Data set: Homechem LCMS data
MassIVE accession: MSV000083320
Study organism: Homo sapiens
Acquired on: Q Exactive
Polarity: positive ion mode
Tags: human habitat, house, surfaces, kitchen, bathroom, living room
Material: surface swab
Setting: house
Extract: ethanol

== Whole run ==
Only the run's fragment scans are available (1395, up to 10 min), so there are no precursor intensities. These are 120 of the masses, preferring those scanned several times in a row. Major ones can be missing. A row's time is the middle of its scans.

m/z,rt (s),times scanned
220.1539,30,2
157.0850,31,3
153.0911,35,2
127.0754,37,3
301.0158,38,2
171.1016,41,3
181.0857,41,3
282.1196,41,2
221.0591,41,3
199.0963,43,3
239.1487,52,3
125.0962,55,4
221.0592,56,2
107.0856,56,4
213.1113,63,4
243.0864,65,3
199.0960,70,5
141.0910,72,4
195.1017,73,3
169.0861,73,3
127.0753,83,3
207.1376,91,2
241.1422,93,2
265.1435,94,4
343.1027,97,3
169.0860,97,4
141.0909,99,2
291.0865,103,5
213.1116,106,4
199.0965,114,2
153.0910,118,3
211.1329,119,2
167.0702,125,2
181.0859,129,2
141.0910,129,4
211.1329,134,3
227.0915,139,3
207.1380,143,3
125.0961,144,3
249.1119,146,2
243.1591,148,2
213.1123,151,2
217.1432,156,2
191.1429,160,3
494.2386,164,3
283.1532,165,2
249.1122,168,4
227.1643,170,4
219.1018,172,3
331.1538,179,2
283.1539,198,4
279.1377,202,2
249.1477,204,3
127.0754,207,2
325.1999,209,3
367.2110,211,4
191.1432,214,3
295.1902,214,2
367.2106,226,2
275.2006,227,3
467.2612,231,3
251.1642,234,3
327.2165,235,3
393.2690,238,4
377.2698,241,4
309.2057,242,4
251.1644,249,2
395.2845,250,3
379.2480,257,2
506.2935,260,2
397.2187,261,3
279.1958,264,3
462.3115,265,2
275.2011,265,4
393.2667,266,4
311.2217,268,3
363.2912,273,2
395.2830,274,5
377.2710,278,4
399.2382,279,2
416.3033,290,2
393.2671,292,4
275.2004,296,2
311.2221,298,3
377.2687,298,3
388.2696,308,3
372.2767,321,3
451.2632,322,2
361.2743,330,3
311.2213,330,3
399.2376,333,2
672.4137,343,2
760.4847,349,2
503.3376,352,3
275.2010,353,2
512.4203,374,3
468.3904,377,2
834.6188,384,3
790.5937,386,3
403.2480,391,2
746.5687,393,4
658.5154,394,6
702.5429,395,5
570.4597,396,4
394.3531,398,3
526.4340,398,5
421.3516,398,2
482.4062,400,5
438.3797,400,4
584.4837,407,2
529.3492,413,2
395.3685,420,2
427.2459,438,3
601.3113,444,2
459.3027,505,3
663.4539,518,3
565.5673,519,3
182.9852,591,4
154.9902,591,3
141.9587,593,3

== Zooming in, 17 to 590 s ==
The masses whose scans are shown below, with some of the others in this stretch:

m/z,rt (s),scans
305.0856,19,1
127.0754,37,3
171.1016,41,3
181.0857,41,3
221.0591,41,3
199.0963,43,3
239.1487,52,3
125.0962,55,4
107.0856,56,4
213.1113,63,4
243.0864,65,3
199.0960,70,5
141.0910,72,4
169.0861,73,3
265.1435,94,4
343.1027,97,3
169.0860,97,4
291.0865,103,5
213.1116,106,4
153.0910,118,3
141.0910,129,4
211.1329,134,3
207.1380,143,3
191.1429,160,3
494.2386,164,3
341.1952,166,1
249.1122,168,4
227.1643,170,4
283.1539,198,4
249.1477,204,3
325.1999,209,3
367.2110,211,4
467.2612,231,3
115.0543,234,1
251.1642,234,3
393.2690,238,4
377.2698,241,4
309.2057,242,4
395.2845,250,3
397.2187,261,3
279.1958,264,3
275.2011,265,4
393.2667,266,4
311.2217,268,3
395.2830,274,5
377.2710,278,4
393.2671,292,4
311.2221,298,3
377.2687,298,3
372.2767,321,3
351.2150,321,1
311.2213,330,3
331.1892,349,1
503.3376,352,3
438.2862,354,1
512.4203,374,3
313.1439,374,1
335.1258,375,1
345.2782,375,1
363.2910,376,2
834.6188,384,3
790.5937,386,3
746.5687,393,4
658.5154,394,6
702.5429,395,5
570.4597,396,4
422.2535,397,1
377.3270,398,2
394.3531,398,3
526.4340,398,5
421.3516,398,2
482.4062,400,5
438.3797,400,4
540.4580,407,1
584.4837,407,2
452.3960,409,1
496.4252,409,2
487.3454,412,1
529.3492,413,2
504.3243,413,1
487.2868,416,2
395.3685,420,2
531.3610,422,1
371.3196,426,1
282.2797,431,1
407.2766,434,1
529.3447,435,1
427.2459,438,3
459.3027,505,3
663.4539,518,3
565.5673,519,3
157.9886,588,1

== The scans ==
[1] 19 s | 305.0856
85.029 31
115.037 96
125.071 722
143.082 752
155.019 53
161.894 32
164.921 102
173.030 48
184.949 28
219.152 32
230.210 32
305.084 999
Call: Low-mass fragments fit 143.082 C6H11N2O2+, 125.071 C6H9N2O+. Candidate ion formulas, none certain: C11H14N4NaO5+, score 0.10.

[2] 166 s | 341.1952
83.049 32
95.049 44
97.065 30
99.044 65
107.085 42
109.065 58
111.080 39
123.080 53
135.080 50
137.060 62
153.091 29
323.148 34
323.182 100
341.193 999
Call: Low-mass fragments fit 153.091 C9H13O2+, 111.080 C7H11O+, 109.065 C7H9O+, 107.085 C8H11+, 99.044 C5H7O2+, 97.065 C6H9O+, 95.049 C6H7O+, 83.049 C5H7O+.

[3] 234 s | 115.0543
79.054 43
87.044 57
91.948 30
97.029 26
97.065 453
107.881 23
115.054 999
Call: No annotation.

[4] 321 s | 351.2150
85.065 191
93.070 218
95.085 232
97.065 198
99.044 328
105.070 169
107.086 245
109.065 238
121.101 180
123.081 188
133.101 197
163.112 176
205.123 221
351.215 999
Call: Ion formula probably C20H31O5+.
Peak formulas, by exact mass:
85.065 C5H9O+
93.070 C7H9+
95.085 C7H11+
97.065 C6H9O+
99.044 C5H7O2+
105.070 C8H9+
107.086 C8H11+
109.065 C7H9O+
163.112 C11H15O+
205.123 C13H17O2+
351.215 precursor

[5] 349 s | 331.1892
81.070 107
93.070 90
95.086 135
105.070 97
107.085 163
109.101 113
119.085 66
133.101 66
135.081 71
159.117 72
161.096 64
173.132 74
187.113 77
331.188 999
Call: Ion formula probably C18H28NaO4+. A better scan would help confirm this.
Peak formulas, by exact mass:
81.070 C6H9+
93.070 C7H9+
95.086 C7H11+
105.070 C8H9+
107.085 C8H11+
109.101 C8H13+
119.085 C9H11+
159.117 C12H15+
161.096 C11H13O+
173.132 C13H17+
187.113 C13H15O+
331.188 precursor

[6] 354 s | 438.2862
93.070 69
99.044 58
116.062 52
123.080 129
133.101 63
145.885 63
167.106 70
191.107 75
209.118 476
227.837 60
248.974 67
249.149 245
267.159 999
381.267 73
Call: Low-mass fragments fit 99.044 C5H7O2+, 93.070 C7H9+. Candidate ion formulas, none certain: C24H40NO6+, score 0.19.

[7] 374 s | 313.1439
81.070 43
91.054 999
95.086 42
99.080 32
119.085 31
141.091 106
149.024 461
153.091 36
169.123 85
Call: Ion formula C19H21O4+; adduct and structure open. Class: Benzene and substituted derivatives. Possibly formed in the source.
Peak formulas, by exact mass:
81.070 C6H9+
91.054 C7H7+
95.086 C7H11+
141.091 C8H13O2+
149.024 C8H5O3+

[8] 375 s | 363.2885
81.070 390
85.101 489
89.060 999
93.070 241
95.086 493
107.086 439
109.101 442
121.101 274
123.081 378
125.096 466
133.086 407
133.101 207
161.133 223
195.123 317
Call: Ion formula probably C23H39O3+. Another ion of the same compound would help confirm this.
Peak formulas, by exact mass:
81.070 C6H9+
85.101 C6H13+
93.070 C7H9+
95.086 C7H11+
107.086 C8H11+
109.101 C8H13+
161.133 C12H17+

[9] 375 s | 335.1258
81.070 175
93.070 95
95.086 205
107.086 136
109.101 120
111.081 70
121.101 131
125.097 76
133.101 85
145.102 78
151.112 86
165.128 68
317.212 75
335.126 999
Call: Likely Benzyl butyl phthalate, CCCCOC(=O)c1ccccc1C(=O)OCc1ccccc1 or a close isomer (C19H20O4, [M+Na]+). Class: Benzene and substituted derivatives. Another ion of the same compound would help confirm this.
Peak formulas, by exact mass:
81.070 C6H9+
93.070 C7H9+
95.086 C7H11+
107.086 C8H11+
109.101 C8H13+
111.081 C7H11O+
145.102 C11H13+
151.112 C10H15O+
165.128 C11H17O+
335.126 precursor

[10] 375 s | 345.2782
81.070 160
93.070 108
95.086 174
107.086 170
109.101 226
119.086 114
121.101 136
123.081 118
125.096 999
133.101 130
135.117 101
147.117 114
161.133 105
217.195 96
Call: Ion formula C23H37O2+; adduct and structure open.
Structure candidates for C23H36O2 [M+H]+, most likely first:
2,6,10,14-tetramethyl-18-oxononadeca-2,6,10,14-tetraenal, CC(=O)CCC=C(C)CCC=C(C)CCC=C(C)CCC=C(C)C=O, p=0.13
something else, p=0.87
Peak formulas, by exact mass:
81.070 C6H9+
93.070 C7H9+
95.086 C7H11+
107.086 C8H11+
109.101 C8H13+
119.086 C9H11+
135.117 C10H15+
147.117 C11H15+
161.133 C12H17+
217.195 C16H25+

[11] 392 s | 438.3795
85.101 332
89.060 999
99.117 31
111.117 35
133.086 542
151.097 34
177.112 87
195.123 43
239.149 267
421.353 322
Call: Likely formula C23H48O6 ([M+NH4]+, ion C23H52NO6+). Class: Organooxygen compounds.
Peak formulas, by exact mass:
85.101 C6H13+
195.123 C8H19O5+
239.149 C10H23O6+
421.353 C23H49O6+

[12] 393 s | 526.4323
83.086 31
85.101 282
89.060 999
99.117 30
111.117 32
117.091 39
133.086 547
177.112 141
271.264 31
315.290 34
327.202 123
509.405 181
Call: Likely formula C27H56O8 ([M+NH4]+, ion C27H60NO8+). Class: Organooxygen compounds.
Structure candidates for C27H56O8 [M+NH4]+, most likely first:
CCCCCCCCCCCCCOCCOCCOCCOCCOCCOCCOCCO, p=0.19
CCCCCCCCCCCC(C)OCCOCCOCCOCCOCCOCCOCCO (in silico), p=0.10
something else, p=0.71
Peak formulas, by exact mass:
85.101 C6H13+
327.202 C14H31O8+
509.405 C27H57O8+

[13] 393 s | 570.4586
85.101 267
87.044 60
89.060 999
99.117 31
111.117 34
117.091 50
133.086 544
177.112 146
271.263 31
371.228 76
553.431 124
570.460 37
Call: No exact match. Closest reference: Polidocanol, CCCCCCCCCCCCOCCOCCOCCOCCOCCOCCOCCOCCOCCO ([M+NH4]+ 600.4681), shifted by -30.0106 (-CH2O). That gives C29H60O9 ([M+NH4]+). The link is tentative.
Peak formulas, by exact mass:
85.101 C6H13+
87.044 C4H7O2+
89.060 C4H9O2+
99.117 C7H15+
111.117 C8H15+
117.091 C6H13O2+
177.112 C8H17O4+
271.263 C17H35O2+
371.228 C16H35O9+
553.431 C29H61O9+
570.460 precursor

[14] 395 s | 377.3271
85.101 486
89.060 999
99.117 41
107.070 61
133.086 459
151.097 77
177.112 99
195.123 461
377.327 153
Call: Ion formula C21H45O5+; adduct and structure open. Class: Organooxygen compounds.
Peak formulas, by exact mass:
85.101 C6H13+
99.117 C7H15+
107.070 C4H11O3+
151.097 C6H15O4+
195.123 C8H19O5+
377.327 precursor

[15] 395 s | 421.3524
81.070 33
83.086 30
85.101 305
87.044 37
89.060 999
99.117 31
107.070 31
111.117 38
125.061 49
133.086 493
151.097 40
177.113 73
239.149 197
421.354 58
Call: Appears at about the same time as scan 11, and together they fit one molecule, C23H48O6, as [M+NH4]+ there and [M+H]+ here. So this ion is probably C23H49O6+.
Peak formulas, by exact mass:
83.086 C6H11+
85.101 C6H13+
87.044 C4H7O2+
99.117 C7H15+
111.117 C8H15+
151.097 C6H15O4+
239.149 C10H23O6+
421.354 precursor

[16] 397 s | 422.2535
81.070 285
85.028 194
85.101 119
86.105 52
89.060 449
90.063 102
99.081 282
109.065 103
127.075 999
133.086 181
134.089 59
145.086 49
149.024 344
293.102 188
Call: Ion formula probably C23H36NO6+.
Peak formulas, by exact mass:
81.070 C6H9+
85.028 C4H5O2+
85.101 C6H13+
99.081 C6H11O+
109.065 C7H9O+
127.075 C7H11O2+
145.086 C7H13O3+
149.024 C8H5O3+
293.102 C15H17O6+

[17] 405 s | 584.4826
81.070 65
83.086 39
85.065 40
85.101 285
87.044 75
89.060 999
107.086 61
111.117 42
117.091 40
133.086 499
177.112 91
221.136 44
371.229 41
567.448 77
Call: Low-mass fragments fit 107.086 C8H11+, 89.060 C4H9O2+, 87.044 C4H7O2+, 85.101 C6H13+, 81.070 C6H9+. Commonly read as 89.060 (polyethylene glycol unit), though other structures fit.

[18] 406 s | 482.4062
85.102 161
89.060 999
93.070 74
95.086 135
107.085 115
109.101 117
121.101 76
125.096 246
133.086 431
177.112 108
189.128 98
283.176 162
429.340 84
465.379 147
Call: Likely formula C25H52O7 ([M+NH4]+, ion C25H56NO7+). Class: Organooxygen compounds. A better scan would help confirm this.
Peak formulas, by exact mass:
85.102 C6H13+
93.070 C7H9+
95.086 C7H11+
107.085 C8H11+
109.101 C8H13+
189.128 C13H17O+
283.176 C12H27O7+
465.379 C25H53O7+

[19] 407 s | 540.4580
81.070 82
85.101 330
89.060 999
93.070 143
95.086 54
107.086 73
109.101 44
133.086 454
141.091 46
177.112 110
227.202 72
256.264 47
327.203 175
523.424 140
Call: Low-mass fragments fit 107.086 C8H11+, 95.086 C7H11+, 93.070 C7H9+, 89.060 C4H9O2+, 85.101 C6H13+, 81.070 C6H9+. Commonly read as 89.060 (polyethylene glycol unit), though other structures fit.

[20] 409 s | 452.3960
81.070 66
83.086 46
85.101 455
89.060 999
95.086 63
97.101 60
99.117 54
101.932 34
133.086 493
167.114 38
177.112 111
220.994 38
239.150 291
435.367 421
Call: [M+NH4]+ of C24H50O6; a weak lead is CCCCCCCCCCCCCCOCCOCCOCCOCCOCCO or something close to it. Class: Organooxygen compounds.
Peak formulas, by exact mass:
81.070 C6H9+
83.086 C6H11+
85.101 C6H13+
95.086 C7H11+
97.101 C7H13+
99.117 C7H15+
239.150 C10H23O6+
435.367 C24H51O6+

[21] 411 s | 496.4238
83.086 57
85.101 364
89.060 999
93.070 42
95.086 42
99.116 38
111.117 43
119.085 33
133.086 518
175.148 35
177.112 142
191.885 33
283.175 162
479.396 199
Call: Low-mass fragments fit 89.060 C4H9O2+, 85.101 C6H13+, 83.086 C6H11+. Commonly read as 89.060 (polyethylene glycol unit), though other structures fit.

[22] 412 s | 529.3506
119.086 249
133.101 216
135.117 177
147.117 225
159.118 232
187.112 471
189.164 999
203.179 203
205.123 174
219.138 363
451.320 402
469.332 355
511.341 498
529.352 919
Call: Ion formula probably C30H50NaO6+. A better scan would help confirm this.
Peak formulas, by exact mass:
119.086 C9H11+
135.117 C10H15+
147.117 C11H15+
159.118 C12H15+
187.112 C13H15O+
189.164 C14H21+
203.179 C15H23+
205.123 C13H17O2+
219.138 C14H19O2+
451.320 C30H43O3+
469.332 C30H45O4+
511.341 C30H48NaO5+
529.352 precursor

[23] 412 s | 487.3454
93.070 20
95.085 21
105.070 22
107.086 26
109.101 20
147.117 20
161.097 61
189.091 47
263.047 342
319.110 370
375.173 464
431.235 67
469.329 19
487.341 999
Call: Ion formula probably C26H48NO7+. What was isolated is the M+1 isotope of that ion.

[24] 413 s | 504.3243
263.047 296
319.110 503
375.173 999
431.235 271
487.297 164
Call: Tentatively CC(C)(C)c1cc2c(c(C(C)(C)C)c1)OP(=O)(O)Oc1c(cc(C(C)(C)C)cc1C(C)(C)C)C2 (C29H43O4P, [M+NH4]+).
Structure candidates for C29H43O4P [M+NH4]+, most likely first:
CC(C)(C)c1cc2c(c(C(C)(C)C)c1)OP(=O)(O)Oc1c(cc(C(C)(C)C)cc1C(C)(C)C)C2, p=0.63
something else, p=0.37
Peak formulas, by exact mass:
263.047 C13H12O4P+
319.110 C17H20O4P+
375.173 C21H28O4P+
431.235 C25H36O4P+
487.297 C29H44O4P+

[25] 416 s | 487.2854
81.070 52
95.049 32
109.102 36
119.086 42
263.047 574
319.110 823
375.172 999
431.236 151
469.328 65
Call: Low-mass fragments fit 81.070 C6H9+. Candidate ion formulas, none certain: C33H35N4+, score 0.13.

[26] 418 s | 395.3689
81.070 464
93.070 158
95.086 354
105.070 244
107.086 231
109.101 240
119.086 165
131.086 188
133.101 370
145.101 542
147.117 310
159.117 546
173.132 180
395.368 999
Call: Ion formula probably C29H47+. Class: Steroids and steroid derivatives.
Structure candidates, most likely first:
Ikshusterol, CCC(CCC(C)C1CCC2C3C(O)C=C4CC(O)CCC4(C)C3CCC12C)C(C)C as [M+H-2H2O]+, p=0.19
Stigmast-4-ene-3,6-diol, CCC(CCC(C)C1CCC2C3CC(O)C4=CC(O)CCC4(C)C3CCC12C)C(C)C as [M+H-2H2O]+, p=0.04
CCC(CCC(C)C1CCC2C3C=CC4=CC=CCC4(C)C3CCC12C)C(C)C as [M+H]+, p=0.04
something else, p=0.73
Peak formulas, by exact mass:
81.070 C6H9+
93.070 C7H9+
95.086 C7H11+
105.070 C8H9+
107.086 C8H11+
109.101 C8H13+
119.086 C9H11+
131.086 C10H11+
145.101 C11H13+
147.117 C11H15+
159.117 C12H15+
173.132 C13H17+
395.368 precursor

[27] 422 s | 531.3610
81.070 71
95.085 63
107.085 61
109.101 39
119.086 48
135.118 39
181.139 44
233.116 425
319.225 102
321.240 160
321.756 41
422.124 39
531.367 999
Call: Low-mass fragments fit 119.086 C9H11+, 109.101 C8H13+, 107.085 C8H11+, 95.085 C7H11+, 81.070 C6H9+.

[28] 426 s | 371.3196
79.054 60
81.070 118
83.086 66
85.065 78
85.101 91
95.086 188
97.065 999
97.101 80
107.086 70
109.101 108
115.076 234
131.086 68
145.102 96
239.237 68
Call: Low-mass fragments fit 131.086 C10H11+, 115.076 C6H11O2+, 109.101 C8H13+, 107.086 C8H11+, 97.101 C7H13+, 97.065 C6H9O+, 95.086 C7H11+, 85.101 C6H13+, 85.065 C5H9O+, 83.086 C6H11+, 81.070 C6H9+, 79.054 C6H7+.

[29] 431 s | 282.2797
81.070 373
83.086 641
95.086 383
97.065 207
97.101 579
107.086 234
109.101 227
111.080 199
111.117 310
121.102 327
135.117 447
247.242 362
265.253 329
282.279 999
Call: Tentatively the lipid FA 18:1 amide (C18H35NO, [M+H]+).
Peak formulas, by exact mass:
81.070 C6H9+
83.086 C6H11+
95.086 C7H11+
97.065 C6H9O+
97.101 C7H13+
107.086 C8H11+
109.101 C8H13+
111.080 C7H11O+
111.117 C8H15+
135.117 C10H15+
247.242 C18H31+
265.253 C18H33O+
282.279 precursor

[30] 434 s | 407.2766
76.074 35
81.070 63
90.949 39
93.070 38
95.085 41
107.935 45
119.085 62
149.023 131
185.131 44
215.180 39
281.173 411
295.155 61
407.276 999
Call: Ion formula probably C22H40NaO5+. Another ion of the same compound would help confirm this.
Peak formulas, by exact mass:
81.070 C6H9+
93.070 C7H9+
95.085 C7H11+
119.085 C9H11+
215.180 C16H23+
281.173 C14H26NaO4+
407.276 precursor

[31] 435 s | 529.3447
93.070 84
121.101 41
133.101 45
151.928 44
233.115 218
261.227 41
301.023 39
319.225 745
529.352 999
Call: Low-mass fragments fit 93.070 C7H9+.

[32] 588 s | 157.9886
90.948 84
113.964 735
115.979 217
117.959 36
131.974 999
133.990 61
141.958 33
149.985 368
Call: Likely inorganic or metal-containing ion.

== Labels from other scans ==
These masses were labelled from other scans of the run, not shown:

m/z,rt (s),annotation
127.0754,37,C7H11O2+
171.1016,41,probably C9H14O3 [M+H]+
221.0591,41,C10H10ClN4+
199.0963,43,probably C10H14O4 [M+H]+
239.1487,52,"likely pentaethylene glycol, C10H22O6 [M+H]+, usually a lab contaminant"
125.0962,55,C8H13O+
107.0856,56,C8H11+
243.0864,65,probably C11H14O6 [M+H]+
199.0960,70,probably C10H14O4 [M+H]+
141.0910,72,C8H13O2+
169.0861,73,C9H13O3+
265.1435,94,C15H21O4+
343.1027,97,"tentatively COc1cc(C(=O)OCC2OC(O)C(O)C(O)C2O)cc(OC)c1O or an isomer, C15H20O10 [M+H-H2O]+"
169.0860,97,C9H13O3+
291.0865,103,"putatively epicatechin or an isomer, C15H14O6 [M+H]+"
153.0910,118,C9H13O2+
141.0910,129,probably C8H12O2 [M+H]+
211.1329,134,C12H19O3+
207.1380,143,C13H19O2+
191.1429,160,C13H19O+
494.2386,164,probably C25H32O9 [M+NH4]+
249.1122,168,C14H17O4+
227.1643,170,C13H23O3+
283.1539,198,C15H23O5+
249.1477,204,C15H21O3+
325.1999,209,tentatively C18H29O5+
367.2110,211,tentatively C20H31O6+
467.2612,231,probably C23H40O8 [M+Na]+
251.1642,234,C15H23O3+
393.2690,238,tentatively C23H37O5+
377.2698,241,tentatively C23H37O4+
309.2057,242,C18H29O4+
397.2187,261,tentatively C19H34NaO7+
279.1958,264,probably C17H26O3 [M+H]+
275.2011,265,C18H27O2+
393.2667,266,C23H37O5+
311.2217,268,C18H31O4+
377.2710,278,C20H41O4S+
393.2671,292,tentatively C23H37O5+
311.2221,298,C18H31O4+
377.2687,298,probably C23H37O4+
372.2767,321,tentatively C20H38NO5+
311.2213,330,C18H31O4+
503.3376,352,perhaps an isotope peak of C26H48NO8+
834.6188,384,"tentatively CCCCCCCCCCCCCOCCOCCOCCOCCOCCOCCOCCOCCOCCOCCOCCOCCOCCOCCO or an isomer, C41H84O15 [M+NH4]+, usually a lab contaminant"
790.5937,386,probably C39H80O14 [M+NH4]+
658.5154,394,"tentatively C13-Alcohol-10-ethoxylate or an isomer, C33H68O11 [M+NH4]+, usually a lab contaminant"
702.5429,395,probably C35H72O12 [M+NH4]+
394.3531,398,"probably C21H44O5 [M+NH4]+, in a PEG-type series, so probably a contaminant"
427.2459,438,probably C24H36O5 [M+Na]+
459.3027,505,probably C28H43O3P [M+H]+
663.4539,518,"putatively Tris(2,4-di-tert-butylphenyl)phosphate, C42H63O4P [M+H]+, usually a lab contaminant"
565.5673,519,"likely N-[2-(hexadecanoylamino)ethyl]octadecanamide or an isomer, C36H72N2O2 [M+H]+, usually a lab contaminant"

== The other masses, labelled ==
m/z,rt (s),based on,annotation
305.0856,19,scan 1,unassigned
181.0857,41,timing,probably [M+H-H2O]+ of the molecule that gives 199.0963 (C10H14O4)
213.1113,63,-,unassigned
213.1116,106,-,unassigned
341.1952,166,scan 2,unassigned
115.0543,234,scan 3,unassigned
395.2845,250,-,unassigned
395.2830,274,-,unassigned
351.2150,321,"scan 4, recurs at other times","tentatively C20H31O5+ (perhaps background, or a peak's tail)"
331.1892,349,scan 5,tentatively C18H28NaO4+
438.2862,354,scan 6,unassigned
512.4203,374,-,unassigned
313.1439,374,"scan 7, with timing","probably [M+H]+ of the molecule that gives 335.1258 (likely Benzyl butyl phthalate or an isomer), usually a lab contaminant"
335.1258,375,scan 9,"likely Benzyl butyl phthalate or an isomer, C19H20O4 [M+Na]+, usually a lab contaminant"
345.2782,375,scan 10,C23H37O2+
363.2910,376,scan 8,tentatively C23H39O3+
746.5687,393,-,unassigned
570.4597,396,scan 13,"probably C29H60O9 [M+NH4]+, in a PEG-type series, so probably a contaminant"
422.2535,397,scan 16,tentatively C23H36NO6+
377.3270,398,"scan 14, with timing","probably [M+H]+ of the molecule that gives 394.3531 (C21H44O5), in a PEG-type series, so probably a contaminant"
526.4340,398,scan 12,"probably C27H56O8 [M+NH4]+, in a PEG-type series, so probably a contaminant"
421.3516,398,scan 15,probably C23H48O6 [M+H]+
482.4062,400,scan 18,"probably C25H52O7 [M+NH4]+, in a PEG-type series, so probably a contaminant"
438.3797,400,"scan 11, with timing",probably [M+NH4]+ of the molecule that gives 421.3516 (C23H48O6)
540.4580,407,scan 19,unassigned
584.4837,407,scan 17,unassigned
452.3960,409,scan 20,"tentatively CCCCCCCCCCCCCCOCCOCCOCCOCCOCCO or an isomer, C24H50O6 [M+NH4]+, usually a lab contaminant"
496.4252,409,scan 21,unassigned
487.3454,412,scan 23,perhaps an isotope peak of C26H48NO7+
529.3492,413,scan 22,tentatively C30H50NaO6+
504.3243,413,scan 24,"tentatively CC(C)(C)c1cc2c(c(C(C)(C)C)c1)OP(=O)(O)Oc1c(cc(C(C)(C)C)cc1C(C)(C)C)C2, C29H43O4P [M+NH4]+, usually a lab contaminant"
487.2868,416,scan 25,unassigned
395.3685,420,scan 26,tentatively C29H47+
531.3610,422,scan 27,unassigned
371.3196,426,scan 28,unassigned
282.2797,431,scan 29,"tentatively FA 18:1 amide, C18H35NO [M+H]+, usually a lab contaminant"
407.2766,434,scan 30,tentatively C22H40NaO5+
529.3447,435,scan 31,unassigned
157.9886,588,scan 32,probably an inorganic or metal-containing ion

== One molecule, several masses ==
- At 43 s, 2 masses probably come from one molecule, C10H14O4: 199.0963 [M+H]+ and 181.0857 [M+H-H2O]+.
- At 375 s, 2 masses probably come from one molecule, likely Benzyl butyl phthalate or an isomer (C19H20O4), usually a lab contaminant: 335.1258 [M+Na]+ and 313.1439 [M+H]+.
- At 398 s, 2 masses probably come from one molecule, C21H44O5, in a PEG-type series, so probably a contaminant: 394.3531 [M+NH4]+ and 377.3270 [M+H]+.
- At 398 s, 2 masses probably come from one molecule, C23H48O6: 421.3516 [M+H]+ and 438.3797 [M+NH4]+.